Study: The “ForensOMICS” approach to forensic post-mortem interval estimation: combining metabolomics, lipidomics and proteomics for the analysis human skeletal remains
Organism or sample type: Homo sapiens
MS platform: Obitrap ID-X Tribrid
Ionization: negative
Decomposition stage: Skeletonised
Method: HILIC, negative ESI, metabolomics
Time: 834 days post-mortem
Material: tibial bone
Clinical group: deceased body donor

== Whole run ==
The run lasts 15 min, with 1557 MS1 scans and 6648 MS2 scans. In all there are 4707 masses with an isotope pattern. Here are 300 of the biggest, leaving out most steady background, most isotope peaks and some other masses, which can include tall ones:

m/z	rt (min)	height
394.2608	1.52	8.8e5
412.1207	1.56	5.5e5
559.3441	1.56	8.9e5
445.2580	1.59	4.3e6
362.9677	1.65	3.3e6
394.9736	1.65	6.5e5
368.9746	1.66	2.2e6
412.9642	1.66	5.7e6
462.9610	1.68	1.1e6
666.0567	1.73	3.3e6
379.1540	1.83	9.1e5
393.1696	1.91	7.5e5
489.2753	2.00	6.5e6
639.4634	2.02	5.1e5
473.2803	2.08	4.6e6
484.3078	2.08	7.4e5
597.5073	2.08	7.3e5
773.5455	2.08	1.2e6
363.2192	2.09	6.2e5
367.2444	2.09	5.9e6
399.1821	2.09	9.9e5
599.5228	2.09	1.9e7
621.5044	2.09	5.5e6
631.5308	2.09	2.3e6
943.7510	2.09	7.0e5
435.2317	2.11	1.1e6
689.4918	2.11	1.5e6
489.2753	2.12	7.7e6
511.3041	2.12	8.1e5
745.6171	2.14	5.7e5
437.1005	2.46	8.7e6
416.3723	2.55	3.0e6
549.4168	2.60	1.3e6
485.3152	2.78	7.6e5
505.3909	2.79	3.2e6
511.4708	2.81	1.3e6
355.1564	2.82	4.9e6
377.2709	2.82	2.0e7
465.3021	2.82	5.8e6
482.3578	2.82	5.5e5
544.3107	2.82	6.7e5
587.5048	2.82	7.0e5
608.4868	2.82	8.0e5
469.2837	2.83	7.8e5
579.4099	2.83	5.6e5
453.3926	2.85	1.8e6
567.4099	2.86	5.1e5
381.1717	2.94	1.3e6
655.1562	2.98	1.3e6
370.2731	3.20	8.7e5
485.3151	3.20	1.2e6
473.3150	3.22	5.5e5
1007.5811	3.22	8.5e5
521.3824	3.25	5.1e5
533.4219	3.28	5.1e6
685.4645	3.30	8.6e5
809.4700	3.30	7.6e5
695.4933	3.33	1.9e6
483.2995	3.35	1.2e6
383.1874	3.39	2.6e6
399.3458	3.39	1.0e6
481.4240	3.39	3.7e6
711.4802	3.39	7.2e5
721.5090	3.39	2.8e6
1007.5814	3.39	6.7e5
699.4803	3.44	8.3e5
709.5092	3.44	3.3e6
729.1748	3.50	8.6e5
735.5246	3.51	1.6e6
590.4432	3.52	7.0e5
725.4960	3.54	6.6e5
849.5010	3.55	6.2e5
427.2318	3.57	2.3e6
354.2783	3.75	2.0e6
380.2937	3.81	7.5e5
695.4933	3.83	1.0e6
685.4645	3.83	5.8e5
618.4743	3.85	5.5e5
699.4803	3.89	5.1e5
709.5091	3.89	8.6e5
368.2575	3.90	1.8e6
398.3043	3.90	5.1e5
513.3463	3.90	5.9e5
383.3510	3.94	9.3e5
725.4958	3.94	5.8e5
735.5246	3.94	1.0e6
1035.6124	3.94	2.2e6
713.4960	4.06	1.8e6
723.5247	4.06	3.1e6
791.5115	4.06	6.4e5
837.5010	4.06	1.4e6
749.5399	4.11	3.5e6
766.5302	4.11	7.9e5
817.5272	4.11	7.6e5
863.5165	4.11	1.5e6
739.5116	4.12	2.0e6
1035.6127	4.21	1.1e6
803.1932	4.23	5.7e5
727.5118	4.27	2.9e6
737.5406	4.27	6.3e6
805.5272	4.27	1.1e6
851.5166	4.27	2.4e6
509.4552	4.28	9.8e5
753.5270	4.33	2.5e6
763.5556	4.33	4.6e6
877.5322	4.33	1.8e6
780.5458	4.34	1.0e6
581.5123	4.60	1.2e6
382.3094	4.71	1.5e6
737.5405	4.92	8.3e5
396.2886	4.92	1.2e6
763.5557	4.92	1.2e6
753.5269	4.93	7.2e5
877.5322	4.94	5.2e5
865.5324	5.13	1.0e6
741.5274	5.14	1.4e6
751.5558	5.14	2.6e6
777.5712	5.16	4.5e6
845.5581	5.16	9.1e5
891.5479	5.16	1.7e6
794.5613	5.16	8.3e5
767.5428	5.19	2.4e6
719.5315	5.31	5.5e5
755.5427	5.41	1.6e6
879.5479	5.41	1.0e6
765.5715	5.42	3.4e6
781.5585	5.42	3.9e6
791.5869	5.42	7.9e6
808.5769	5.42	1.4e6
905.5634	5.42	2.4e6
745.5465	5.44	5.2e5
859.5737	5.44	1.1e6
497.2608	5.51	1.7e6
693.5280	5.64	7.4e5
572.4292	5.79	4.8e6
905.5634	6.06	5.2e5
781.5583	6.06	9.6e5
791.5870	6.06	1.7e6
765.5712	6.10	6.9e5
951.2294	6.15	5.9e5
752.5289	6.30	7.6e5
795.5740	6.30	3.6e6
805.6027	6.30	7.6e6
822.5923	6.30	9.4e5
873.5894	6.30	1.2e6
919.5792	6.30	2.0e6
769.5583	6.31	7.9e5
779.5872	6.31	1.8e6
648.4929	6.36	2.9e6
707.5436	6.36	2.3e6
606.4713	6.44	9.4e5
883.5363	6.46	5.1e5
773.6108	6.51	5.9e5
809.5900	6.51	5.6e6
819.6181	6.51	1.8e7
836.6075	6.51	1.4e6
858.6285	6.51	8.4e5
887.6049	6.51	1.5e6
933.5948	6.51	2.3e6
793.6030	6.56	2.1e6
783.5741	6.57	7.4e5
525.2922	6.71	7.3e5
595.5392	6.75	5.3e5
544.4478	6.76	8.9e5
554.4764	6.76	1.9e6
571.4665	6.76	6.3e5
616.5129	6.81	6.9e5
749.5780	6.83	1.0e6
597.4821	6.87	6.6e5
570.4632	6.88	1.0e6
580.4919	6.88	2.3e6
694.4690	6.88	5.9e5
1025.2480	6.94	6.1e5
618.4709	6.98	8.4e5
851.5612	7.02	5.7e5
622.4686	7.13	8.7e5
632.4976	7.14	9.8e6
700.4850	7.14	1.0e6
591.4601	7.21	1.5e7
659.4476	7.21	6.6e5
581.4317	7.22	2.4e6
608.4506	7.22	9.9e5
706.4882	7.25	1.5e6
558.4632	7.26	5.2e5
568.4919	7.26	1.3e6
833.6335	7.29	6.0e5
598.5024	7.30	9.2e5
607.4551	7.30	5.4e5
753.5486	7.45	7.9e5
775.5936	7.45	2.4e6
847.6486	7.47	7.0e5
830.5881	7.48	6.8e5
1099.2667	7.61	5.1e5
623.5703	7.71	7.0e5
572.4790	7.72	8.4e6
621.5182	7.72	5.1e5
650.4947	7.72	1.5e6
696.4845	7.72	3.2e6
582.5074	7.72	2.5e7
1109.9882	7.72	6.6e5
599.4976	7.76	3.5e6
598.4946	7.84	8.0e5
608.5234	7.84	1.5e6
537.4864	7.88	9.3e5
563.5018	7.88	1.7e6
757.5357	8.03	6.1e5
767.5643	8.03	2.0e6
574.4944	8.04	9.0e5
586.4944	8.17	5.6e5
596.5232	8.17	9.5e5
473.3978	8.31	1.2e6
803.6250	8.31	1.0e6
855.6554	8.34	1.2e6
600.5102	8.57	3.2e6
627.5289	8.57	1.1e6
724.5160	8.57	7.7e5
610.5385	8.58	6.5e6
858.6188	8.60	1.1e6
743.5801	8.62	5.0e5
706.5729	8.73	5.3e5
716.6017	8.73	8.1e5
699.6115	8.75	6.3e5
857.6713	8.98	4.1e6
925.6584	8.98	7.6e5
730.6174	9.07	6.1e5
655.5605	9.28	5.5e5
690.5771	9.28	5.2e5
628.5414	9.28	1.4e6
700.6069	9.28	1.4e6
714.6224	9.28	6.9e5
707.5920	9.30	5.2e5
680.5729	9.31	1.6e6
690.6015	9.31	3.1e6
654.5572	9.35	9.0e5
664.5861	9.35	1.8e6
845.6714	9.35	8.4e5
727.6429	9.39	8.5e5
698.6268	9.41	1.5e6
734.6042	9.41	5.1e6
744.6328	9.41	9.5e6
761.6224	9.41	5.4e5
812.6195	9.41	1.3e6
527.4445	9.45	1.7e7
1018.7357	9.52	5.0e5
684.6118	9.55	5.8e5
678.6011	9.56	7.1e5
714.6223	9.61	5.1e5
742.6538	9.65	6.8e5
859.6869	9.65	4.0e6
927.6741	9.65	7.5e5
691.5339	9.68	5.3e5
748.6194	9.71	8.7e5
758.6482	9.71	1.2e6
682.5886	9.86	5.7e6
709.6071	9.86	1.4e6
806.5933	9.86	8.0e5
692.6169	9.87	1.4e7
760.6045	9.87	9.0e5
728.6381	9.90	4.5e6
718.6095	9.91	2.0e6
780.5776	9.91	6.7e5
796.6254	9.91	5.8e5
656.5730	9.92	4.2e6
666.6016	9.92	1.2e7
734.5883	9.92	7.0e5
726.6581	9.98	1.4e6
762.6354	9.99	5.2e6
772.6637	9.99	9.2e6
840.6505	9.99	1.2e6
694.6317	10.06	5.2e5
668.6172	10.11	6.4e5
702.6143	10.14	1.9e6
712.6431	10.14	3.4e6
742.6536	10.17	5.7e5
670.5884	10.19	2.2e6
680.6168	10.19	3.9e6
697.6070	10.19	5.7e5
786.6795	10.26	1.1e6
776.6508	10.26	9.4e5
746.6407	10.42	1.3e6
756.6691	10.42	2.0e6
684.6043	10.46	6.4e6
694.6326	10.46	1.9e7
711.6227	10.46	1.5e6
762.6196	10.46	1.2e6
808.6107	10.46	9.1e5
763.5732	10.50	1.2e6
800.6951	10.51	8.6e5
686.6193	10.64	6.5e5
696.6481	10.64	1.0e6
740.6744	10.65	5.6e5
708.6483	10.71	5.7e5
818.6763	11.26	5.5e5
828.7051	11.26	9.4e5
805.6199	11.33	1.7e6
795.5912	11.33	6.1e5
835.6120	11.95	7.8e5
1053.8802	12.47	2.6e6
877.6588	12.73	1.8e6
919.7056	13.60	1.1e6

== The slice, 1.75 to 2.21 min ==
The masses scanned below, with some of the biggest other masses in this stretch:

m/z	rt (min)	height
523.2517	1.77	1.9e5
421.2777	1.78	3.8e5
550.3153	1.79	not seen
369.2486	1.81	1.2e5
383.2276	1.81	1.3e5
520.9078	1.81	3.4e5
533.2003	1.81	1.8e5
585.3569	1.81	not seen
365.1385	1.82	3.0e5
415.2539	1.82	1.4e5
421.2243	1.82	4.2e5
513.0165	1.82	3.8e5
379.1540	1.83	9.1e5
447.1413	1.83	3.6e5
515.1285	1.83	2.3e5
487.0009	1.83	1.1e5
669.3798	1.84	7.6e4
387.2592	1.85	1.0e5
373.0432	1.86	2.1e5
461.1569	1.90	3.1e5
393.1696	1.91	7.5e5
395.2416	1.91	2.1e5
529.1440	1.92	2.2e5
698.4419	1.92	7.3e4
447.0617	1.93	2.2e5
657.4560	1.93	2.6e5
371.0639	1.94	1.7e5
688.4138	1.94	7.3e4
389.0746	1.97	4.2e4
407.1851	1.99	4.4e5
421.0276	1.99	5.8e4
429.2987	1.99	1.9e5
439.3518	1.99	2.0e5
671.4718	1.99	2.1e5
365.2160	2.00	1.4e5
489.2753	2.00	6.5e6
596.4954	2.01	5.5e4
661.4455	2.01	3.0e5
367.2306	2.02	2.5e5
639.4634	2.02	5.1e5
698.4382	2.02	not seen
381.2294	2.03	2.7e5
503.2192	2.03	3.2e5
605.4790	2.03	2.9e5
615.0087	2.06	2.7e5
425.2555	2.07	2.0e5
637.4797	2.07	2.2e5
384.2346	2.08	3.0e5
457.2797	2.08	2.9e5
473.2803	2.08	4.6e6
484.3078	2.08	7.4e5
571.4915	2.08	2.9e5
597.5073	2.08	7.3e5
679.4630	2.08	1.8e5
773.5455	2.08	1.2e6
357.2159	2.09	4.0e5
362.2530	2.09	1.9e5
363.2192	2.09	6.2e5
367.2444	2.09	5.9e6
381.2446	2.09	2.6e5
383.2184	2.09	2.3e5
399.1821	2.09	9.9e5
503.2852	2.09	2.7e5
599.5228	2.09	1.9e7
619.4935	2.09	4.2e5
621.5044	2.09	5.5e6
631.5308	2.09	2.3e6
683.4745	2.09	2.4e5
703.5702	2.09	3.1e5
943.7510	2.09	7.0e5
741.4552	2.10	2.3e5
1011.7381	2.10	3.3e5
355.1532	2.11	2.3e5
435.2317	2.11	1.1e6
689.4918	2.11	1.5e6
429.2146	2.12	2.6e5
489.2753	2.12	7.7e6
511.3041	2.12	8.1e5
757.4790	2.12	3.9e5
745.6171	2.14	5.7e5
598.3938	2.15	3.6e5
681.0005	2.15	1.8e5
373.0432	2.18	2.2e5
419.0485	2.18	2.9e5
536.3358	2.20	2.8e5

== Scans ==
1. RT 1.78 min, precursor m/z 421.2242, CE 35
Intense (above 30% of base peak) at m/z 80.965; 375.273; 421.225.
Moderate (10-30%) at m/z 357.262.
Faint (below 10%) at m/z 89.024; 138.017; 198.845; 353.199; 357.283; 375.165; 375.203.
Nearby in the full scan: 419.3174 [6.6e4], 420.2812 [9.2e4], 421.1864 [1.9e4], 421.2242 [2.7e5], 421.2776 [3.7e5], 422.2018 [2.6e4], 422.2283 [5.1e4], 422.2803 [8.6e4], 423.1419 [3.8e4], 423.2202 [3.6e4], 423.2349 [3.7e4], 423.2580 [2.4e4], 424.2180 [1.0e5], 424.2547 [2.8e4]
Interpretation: C20H37O7S-; most likely C20H38O7S as [M-H]-. No structure assigned. Estimated probability 0.85. The spectrum may be mixed.
Structure candidates for C20H38O7S [M-H]-, most likely first: 0.26 Docusate, CCCCC(CC)COC(=O)CC(C(=O)OCC(CC)CCCC)S(=O)(=O)O; 0.10 1,4-dioctoxy-1,4-dioxobutane-2-sulfonic acid, CCCCCCCCOC(=O)CC(C(=O)OCCCCCCCC)S(=O)(=O)O; 0.08 2,3-bis(2-ethylhexyl)-2-sulfobutanedioic acid, CCCCC(CC)CC(C(=O)O)C(CC(CC)CCCC)(C(=O)O)S(=O)(=O)O; 0.56 something else
Peak formulas, by exact mass: 421.225 C20H37O7S- precursor; 357.262 C20H37O5- loss of O2S; 89.024 C3H5O3-; 80.965 HO3S-

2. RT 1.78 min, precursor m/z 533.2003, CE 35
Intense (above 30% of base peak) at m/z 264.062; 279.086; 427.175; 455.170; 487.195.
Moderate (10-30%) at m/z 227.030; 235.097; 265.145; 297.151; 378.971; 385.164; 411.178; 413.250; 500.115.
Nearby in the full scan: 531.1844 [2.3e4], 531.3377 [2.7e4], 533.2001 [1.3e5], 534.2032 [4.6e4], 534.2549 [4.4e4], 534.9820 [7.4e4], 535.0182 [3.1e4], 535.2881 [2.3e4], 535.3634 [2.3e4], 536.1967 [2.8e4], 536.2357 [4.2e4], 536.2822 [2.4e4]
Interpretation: Ion formula C27H33O11-; adduct and structure open. Estimated probability 1.00. Class: Steroids and steroid derivatives.
Peak formulas, by exact mass: 487.195 C26H31O9- loss of CH2O2; 455.170 C25H27O8- loss of C2H6O3; 427.175 C24H27O7-; 411.178 C24H27O6-; 385.164 C22H25O6-; 297.151 C19H21O3-; 279.086 C14H15O6-; 265.145 C15H21O4-; 235.097 C13H15O4-

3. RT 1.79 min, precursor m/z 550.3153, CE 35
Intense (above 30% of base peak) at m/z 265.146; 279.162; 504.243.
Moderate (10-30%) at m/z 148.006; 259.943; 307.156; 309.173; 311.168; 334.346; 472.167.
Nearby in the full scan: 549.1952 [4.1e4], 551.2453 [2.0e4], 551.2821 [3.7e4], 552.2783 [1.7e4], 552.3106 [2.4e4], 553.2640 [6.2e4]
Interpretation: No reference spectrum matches. Ranked ion formulas (unconfirmed): C26H49NO9P-, score 0.50.

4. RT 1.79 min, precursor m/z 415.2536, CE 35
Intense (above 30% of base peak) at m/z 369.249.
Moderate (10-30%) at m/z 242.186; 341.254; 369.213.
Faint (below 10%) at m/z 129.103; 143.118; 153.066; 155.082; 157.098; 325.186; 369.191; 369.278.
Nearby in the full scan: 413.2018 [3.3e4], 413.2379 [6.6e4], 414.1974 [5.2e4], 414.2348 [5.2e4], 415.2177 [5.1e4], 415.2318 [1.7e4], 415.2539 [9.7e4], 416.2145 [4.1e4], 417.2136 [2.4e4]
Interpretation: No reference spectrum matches. Ranked ion formulas (unconfirmed): C19H35N4O6-, score 0.13. Neutral losses: CH2O2 to 369.249, C2H6O to 369.213, C2H2O3 to 341.254.

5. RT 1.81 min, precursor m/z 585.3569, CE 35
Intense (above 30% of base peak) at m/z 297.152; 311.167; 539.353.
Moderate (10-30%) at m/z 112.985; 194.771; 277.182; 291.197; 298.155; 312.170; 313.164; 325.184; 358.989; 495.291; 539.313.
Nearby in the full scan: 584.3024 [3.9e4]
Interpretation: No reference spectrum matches. No confident formula. Neutral losses: CH2O2 to 539.353, C2H6O to 539.313.

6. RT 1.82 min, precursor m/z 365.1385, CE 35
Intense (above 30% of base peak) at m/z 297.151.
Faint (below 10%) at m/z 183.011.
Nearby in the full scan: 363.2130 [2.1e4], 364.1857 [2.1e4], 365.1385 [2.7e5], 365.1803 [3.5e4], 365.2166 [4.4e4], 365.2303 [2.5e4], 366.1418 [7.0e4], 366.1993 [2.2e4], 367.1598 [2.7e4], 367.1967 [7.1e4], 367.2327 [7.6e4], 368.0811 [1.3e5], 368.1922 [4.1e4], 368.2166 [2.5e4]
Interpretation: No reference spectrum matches. No confident formula.

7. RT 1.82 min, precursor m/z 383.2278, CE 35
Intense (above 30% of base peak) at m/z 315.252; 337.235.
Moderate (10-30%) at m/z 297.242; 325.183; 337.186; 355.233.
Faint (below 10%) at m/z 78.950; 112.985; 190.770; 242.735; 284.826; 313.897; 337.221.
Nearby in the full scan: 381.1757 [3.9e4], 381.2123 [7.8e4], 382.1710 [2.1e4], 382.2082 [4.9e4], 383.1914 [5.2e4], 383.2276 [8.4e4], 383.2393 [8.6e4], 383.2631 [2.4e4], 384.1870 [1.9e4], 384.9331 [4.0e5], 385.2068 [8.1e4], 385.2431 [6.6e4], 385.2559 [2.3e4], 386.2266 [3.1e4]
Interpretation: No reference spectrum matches. Ranked ion formulas (unconfirmed): C21H35O4S-, score 0.46. The spectrum may be mixed.

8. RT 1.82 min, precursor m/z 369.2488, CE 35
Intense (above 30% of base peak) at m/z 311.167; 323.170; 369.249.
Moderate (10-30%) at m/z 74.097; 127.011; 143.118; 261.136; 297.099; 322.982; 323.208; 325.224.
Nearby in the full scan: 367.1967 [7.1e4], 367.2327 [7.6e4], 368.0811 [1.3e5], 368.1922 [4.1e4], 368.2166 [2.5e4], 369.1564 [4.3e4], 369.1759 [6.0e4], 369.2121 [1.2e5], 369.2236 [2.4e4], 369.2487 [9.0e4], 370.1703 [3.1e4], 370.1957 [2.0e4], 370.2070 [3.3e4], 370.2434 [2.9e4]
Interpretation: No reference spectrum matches. No confident formula. The spectrum may be mixed.

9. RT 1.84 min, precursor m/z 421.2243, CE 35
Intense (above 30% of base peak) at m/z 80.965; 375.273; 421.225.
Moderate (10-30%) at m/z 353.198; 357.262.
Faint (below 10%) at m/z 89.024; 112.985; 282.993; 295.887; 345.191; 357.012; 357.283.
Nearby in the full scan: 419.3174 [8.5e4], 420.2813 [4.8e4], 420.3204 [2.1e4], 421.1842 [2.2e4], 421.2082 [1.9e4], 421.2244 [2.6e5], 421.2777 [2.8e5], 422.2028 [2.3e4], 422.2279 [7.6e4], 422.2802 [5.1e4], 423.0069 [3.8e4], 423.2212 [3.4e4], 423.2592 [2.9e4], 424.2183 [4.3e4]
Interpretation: C20H37O7S-; most likely C20H38O7S as [M-H]-. No structure assigned. Estimated probability 0.84. The spectrum may be mixed.
Structure candidates for C20H38O7S [M-H]-, most likely first: 0.26 Docusate, CCCCC(CC)COC(=O)CC(C(=O)OCC(CC)CCCC)S(=O)(=O)O; 0.10 1,4-dioctoxy-1,4-dioxobutane-2-sulfonic acid, CCCCCCCCOC(=O)CC(C(=O)OCCCCCCCC)S(=O)(=O)O; 0.08 2,3-bis(2-ethylhexyl)-2-sulfobutanedioic acid, CCCCC(CC)CC(C(=O)O)C(CC(CC)CCCC)(C(=O)O)S(=O)(=O)O; 0.56 something else
Peak formulas, by exact mass: 421.225 C20H37O7S- precursor; 357.262 C20H37O5- loss of O2S; 345.191 C17H29O7- loss of C3H8S; 89.024 C3H5O3-; 80.965 HO3S-

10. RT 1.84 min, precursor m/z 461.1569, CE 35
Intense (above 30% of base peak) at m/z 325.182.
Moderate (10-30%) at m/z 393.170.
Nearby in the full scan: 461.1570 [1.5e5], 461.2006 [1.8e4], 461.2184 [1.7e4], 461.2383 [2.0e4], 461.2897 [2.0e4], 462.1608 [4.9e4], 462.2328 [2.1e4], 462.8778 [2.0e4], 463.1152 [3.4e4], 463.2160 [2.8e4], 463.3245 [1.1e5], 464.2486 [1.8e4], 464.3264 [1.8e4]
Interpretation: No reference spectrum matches. Ranked ion formulas (unconfirmed): C28H26FO3S-, score 0.31.

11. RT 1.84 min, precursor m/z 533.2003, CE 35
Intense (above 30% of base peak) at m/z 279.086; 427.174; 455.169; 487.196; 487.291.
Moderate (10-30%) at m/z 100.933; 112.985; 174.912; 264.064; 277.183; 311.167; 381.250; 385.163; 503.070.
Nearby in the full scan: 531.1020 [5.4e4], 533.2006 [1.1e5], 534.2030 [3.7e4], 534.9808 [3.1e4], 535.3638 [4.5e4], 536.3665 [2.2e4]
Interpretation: Best ion formula, uncertain: C27H33O11-. This scan alone may not settle the call.

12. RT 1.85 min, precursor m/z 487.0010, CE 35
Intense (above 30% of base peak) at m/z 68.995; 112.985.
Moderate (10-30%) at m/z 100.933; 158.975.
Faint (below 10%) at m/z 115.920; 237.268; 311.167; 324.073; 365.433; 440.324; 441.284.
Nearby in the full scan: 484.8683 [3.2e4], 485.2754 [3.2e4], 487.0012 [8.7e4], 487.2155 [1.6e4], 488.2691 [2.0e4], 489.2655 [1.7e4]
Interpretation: Reads as inorganic or metal-containing ion. Estimated probability 0.80.

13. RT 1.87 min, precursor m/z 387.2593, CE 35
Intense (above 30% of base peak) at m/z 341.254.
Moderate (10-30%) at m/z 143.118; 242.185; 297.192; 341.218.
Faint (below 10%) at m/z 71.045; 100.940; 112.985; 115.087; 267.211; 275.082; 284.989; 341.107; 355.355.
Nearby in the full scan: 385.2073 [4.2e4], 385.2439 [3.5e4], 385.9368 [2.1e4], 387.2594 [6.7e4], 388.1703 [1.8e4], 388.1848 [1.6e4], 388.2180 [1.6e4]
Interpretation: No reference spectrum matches. No confident formula. Neutral losses: CH2O2 to 341.254, C2H6O to 341.218.

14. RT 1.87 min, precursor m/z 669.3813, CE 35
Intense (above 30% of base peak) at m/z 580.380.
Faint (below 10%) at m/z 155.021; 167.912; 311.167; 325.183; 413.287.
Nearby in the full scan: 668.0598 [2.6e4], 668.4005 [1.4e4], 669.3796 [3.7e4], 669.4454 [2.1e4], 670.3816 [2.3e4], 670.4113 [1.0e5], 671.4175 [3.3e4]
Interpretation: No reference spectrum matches. Ranked ion formulas (unconfirmed): C35H57O12-, score 0.26; C42H53O7-, score 0.15.

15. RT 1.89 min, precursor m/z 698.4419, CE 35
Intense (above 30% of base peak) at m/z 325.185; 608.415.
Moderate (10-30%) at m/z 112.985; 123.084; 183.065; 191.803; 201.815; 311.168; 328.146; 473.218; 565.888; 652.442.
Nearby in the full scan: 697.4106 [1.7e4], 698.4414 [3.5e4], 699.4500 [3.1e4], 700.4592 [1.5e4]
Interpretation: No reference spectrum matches. Ranked ion formulas (unconfirmed): C44H60NO6-, score 0.33.

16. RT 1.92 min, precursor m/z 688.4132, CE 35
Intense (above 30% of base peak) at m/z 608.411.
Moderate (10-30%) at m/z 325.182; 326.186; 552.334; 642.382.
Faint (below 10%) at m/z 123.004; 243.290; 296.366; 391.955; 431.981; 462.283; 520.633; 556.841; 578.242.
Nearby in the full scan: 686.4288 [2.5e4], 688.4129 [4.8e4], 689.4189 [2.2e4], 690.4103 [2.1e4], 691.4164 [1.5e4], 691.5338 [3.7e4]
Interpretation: C32H59ClN7O7-; most likely C32H59N7O7 as [M+Cl]-. No structure assigned. This scan alone may not settle the call. Estimated probability 0.80.

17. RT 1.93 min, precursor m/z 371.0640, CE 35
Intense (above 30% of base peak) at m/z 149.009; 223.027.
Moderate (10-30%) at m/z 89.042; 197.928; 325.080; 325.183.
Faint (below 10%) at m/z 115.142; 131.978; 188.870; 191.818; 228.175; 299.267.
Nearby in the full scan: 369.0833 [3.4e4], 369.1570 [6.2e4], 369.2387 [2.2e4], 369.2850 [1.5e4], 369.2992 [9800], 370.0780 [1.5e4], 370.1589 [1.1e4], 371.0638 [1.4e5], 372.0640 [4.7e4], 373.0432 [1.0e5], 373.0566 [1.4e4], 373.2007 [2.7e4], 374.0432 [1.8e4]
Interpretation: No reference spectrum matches. Ranked ion formulas (unconfirmed): C13H15N4O7S-, score 0.12.

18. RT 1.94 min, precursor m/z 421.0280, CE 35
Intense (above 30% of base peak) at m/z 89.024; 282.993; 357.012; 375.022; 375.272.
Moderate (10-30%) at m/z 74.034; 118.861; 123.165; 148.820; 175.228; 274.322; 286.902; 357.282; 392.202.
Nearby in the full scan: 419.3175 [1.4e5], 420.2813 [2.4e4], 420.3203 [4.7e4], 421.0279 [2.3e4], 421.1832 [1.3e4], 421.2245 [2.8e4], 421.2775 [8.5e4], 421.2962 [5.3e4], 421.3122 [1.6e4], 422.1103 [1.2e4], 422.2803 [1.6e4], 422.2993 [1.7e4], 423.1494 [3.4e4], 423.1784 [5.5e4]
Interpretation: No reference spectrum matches. No confident formula. Neutral losses: CH2O2 to 375.022, CH2O2 + H2O to 357.012. The spectrum may be mixed.

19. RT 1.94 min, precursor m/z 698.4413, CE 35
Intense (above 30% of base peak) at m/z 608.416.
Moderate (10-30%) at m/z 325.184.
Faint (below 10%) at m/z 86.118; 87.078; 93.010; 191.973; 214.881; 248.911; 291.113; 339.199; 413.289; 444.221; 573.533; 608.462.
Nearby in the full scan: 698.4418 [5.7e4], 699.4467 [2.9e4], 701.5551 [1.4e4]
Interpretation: Appears at about the same time as scan 16, and together they fit one molecule, C32H59N7O7, as [M+Cl]- there and [M+HCOO]- here. That would make the ion C33H60N7O9-.
Peak formulas, by exact mass: 93.010 C4HN2O-

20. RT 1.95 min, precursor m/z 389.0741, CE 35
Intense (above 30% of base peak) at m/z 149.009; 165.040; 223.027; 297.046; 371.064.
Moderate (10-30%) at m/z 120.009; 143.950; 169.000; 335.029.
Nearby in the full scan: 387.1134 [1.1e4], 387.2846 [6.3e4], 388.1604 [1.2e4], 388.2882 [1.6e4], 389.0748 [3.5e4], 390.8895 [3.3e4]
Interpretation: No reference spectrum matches. Ranked ion formulas (unconfirmed): C14H18N2O9P-, score 0.65; C15H18ClN2O8-, score 0.19. The first would be C14H19N2O9P as [M-H]-. Assuming C14H18N2O9P-: peaks explained: 371.064 C14H16N2O8P-, 335.029 C10H12N2O9P-, 297.046 C8H14N2O8P-, 223.027 C9H8N2O3P-, 165.040 C5H9O6-, 149.009 C4H5O6-. Neutral losses: H2O to 371.064.

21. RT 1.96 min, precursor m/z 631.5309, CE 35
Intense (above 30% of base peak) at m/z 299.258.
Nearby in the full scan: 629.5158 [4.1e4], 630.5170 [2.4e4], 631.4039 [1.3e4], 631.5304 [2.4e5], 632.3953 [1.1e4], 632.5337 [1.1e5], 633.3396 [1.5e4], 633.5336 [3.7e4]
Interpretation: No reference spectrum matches. Ranked ion formulas (unconfirmed): C40H71O5-, score 0.79.

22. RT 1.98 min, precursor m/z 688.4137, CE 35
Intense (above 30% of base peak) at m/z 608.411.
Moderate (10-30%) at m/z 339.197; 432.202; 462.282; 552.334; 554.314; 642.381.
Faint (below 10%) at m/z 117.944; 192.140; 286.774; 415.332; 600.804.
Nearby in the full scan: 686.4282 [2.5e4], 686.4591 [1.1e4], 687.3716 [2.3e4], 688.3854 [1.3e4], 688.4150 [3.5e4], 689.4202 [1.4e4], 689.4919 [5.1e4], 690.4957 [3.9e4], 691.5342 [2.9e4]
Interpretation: C32H59ClN7O7-; most likely C32H59N7O7 as [M+Cl]-. No structure assigned. This scan alone may not settle the call. Estimated probability 0.80.
Peak formulas, by exact mass: 554.314 C27H45ClN5O5-; 432.202 C18H31ClN5O5-; 192.140 C12H18NO-

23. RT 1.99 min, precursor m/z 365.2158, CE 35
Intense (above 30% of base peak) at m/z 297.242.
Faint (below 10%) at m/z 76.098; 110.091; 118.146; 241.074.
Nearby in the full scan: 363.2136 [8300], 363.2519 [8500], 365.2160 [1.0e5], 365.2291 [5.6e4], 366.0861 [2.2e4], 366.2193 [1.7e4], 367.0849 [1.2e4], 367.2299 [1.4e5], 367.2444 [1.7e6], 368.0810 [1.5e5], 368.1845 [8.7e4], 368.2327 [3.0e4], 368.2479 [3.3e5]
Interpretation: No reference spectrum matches. Ranked ion formulas (unconfirmed): C21H33O3S-, score 0.40.

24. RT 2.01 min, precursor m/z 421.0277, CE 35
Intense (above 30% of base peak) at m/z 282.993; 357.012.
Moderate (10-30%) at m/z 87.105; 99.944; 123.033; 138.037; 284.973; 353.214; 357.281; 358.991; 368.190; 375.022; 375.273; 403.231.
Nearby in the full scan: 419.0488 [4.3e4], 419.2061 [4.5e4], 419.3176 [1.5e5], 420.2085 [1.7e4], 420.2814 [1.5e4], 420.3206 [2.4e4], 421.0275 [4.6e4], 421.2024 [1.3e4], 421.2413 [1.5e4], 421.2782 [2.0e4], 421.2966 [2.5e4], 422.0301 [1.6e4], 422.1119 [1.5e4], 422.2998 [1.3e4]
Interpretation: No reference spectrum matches. No confident formula. Neutral losses: CH2O2 + H2O to 357.012. The spectrum may be mixed.

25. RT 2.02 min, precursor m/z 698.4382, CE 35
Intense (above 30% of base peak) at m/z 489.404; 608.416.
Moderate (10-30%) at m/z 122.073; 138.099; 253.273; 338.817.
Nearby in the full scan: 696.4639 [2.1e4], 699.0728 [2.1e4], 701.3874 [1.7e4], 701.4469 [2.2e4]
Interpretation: Best ion formula, uncertain: C33H60N7O9-. This scan alone may not settle the call. Estimated probability 0.67.

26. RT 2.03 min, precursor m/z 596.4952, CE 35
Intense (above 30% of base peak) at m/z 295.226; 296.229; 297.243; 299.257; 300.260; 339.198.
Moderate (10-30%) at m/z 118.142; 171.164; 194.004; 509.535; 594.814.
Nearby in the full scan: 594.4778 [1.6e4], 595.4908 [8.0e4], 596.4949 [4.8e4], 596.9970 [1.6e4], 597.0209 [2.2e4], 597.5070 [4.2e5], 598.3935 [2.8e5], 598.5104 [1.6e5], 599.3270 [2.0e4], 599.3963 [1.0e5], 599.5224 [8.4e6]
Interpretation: Best ion formula, uncertain: C36H67O6-. The selected precursor is its M+1 isotope peak.

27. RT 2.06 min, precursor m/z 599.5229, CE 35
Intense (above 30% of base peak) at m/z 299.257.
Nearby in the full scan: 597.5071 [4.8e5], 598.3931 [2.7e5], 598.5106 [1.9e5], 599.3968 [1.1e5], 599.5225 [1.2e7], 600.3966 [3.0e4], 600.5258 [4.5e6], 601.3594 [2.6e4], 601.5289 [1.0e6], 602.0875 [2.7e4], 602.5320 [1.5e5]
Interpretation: Ion formula C36H71O6-; adduct and structure open. This scan alone may not settle the call. Estimated probability 0.97.
Peak formulas, by exact mass: 299.257 C18H35O3-

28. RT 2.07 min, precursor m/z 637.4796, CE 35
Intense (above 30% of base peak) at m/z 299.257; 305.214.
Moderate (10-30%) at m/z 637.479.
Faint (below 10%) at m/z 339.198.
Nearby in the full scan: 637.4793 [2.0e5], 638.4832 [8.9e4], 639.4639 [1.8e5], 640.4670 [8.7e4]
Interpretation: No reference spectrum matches. Ranked ion formulas (unconfirmed): C34H70O8P-, score 0.69; C41H65O5-, score 0.17. The first would be C34H71O8P as [M-H]-. Assuming C34H70O8P-: fragment formulas: 305.214 C19H29O3-, 299.257 C18H35O3-.

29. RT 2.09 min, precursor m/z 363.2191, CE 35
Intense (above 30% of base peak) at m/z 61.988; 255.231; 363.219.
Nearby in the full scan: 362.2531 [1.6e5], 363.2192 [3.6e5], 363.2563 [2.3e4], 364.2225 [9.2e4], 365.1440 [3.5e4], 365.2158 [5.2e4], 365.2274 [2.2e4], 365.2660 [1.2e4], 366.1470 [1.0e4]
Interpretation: Best ion formula, uncertain: C18H35O5S-. Estimated probability 0.51.
Peak formulas, by exact mass: 363.219 C18H35O5S- precursor; 255.231 C16H31O2-

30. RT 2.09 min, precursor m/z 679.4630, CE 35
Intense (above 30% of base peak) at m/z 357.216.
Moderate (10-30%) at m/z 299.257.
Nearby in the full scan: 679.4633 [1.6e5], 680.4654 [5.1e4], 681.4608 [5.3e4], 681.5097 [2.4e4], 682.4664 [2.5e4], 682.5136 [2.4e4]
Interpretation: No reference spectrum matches. Ranked ion formulas (unconfirmed): C36H63N4O8-, score 0.09.

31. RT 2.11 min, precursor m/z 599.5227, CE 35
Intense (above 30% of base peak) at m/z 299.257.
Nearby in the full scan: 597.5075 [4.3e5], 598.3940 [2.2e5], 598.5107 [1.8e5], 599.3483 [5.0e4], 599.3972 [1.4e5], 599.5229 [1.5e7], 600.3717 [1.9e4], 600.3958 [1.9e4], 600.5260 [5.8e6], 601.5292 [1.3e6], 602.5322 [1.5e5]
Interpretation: Ion formula C36H71O6-; adduct and structure open. This scan alone may not settle the call. Estimated probability 0.97.
Peak formulas, by exact mass: 299.257 C18H35O3-

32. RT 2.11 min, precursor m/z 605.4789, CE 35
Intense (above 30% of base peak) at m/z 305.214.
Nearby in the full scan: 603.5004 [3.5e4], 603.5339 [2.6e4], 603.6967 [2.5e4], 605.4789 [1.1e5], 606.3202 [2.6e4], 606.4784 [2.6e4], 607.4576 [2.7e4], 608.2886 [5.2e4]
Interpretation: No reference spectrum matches. Ranked ion formulas (unconfirmed): C37H65O6-, score 0.62.

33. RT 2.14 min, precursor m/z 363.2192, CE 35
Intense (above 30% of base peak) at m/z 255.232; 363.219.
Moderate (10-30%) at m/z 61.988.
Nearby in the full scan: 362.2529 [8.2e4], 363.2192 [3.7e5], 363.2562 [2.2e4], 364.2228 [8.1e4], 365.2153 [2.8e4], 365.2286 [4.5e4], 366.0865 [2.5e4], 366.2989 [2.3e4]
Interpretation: Best ion formula, uncertain: C18H35O5S-. This scan alone may not settle the call. Estimated probability 0.70.
Peak formulas, by exact mass: 363.219 C18H35O5S- precursor; 255.232 C16H31O2-

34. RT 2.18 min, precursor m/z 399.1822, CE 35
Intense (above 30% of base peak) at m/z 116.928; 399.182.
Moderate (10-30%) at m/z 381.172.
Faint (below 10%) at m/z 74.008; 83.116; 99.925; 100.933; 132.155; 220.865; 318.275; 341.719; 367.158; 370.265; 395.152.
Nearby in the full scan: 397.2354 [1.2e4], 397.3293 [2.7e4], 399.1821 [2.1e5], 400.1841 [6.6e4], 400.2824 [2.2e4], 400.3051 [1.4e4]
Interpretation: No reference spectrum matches. No confident formula. Neutral losses: H2O to 381.172, CH4O to 367.158.

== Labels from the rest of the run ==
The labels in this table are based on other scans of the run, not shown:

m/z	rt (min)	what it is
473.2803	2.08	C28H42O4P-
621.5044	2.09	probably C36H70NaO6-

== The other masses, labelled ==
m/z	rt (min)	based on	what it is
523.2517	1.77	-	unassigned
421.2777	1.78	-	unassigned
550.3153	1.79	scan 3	unassigned
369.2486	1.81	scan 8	unassigned
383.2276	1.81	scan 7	unassigned
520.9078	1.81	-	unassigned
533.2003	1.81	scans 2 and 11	C27H33O11-
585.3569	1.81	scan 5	unassigned
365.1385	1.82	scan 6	unassigned
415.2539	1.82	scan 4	unassigned
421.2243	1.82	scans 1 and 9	probably C20H38O7S [M-H]- (the spectrum may be mixed)
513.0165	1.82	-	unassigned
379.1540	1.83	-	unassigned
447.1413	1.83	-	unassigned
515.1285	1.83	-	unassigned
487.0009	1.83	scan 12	probably an inorganic or metal-containing ion
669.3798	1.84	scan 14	unassigned
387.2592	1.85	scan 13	unassigned
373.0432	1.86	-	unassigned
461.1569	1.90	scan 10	unassigned
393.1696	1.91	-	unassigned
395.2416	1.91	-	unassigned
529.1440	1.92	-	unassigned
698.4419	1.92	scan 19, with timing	probably [M+HCOO]- of the molecule that gives 688.4138 (C32H59N7O7)
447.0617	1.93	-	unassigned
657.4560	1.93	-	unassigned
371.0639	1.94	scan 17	unassigned
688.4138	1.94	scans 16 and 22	probably C32H59N7O7 [M+Cl]-
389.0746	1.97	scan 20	unassigned
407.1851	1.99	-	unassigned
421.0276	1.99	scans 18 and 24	unassigned
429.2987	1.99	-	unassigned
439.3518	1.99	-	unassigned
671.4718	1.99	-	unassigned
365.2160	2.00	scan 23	unassigned
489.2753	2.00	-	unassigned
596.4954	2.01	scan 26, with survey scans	probably an isotope peak of 595.4916
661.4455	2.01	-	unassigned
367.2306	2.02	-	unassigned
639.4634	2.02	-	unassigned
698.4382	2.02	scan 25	tentatively C33H60N7O9- (not in the survey scan, so doubtful)
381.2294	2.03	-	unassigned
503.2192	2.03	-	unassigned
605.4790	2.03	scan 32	unassigned
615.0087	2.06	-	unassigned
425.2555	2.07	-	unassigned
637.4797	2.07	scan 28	unassigned
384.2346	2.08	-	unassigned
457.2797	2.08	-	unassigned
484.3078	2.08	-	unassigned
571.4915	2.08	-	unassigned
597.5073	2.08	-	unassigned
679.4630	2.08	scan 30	unassigned
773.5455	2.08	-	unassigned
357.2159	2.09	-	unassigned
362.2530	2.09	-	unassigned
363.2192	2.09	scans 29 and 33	tentatively C18H35O5S-
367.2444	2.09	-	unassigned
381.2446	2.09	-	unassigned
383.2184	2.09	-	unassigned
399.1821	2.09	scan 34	unassigned
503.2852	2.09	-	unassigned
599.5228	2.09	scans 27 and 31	probably C36H71O6-
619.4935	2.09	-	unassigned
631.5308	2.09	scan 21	unassigned
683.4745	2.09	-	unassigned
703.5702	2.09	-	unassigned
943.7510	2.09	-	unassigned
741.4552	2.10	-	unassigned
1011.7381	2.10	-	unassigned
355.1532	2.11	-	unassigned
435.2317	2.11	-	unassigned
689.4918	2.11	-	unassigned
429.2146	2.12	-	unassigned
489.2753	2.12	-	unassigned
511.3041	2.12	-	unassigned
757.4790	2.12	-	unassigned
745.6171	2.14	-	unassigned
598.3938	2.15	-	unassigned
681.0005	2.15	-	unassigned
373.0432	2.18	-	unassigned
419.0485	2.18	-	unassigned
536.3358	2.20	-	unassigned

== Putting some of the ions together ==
- At 1.94 min, 2 masses probably come from one molecule, C32H59N7O7: 688.4138 [M+Cl]- and 698.4419 [M+HCOO]-.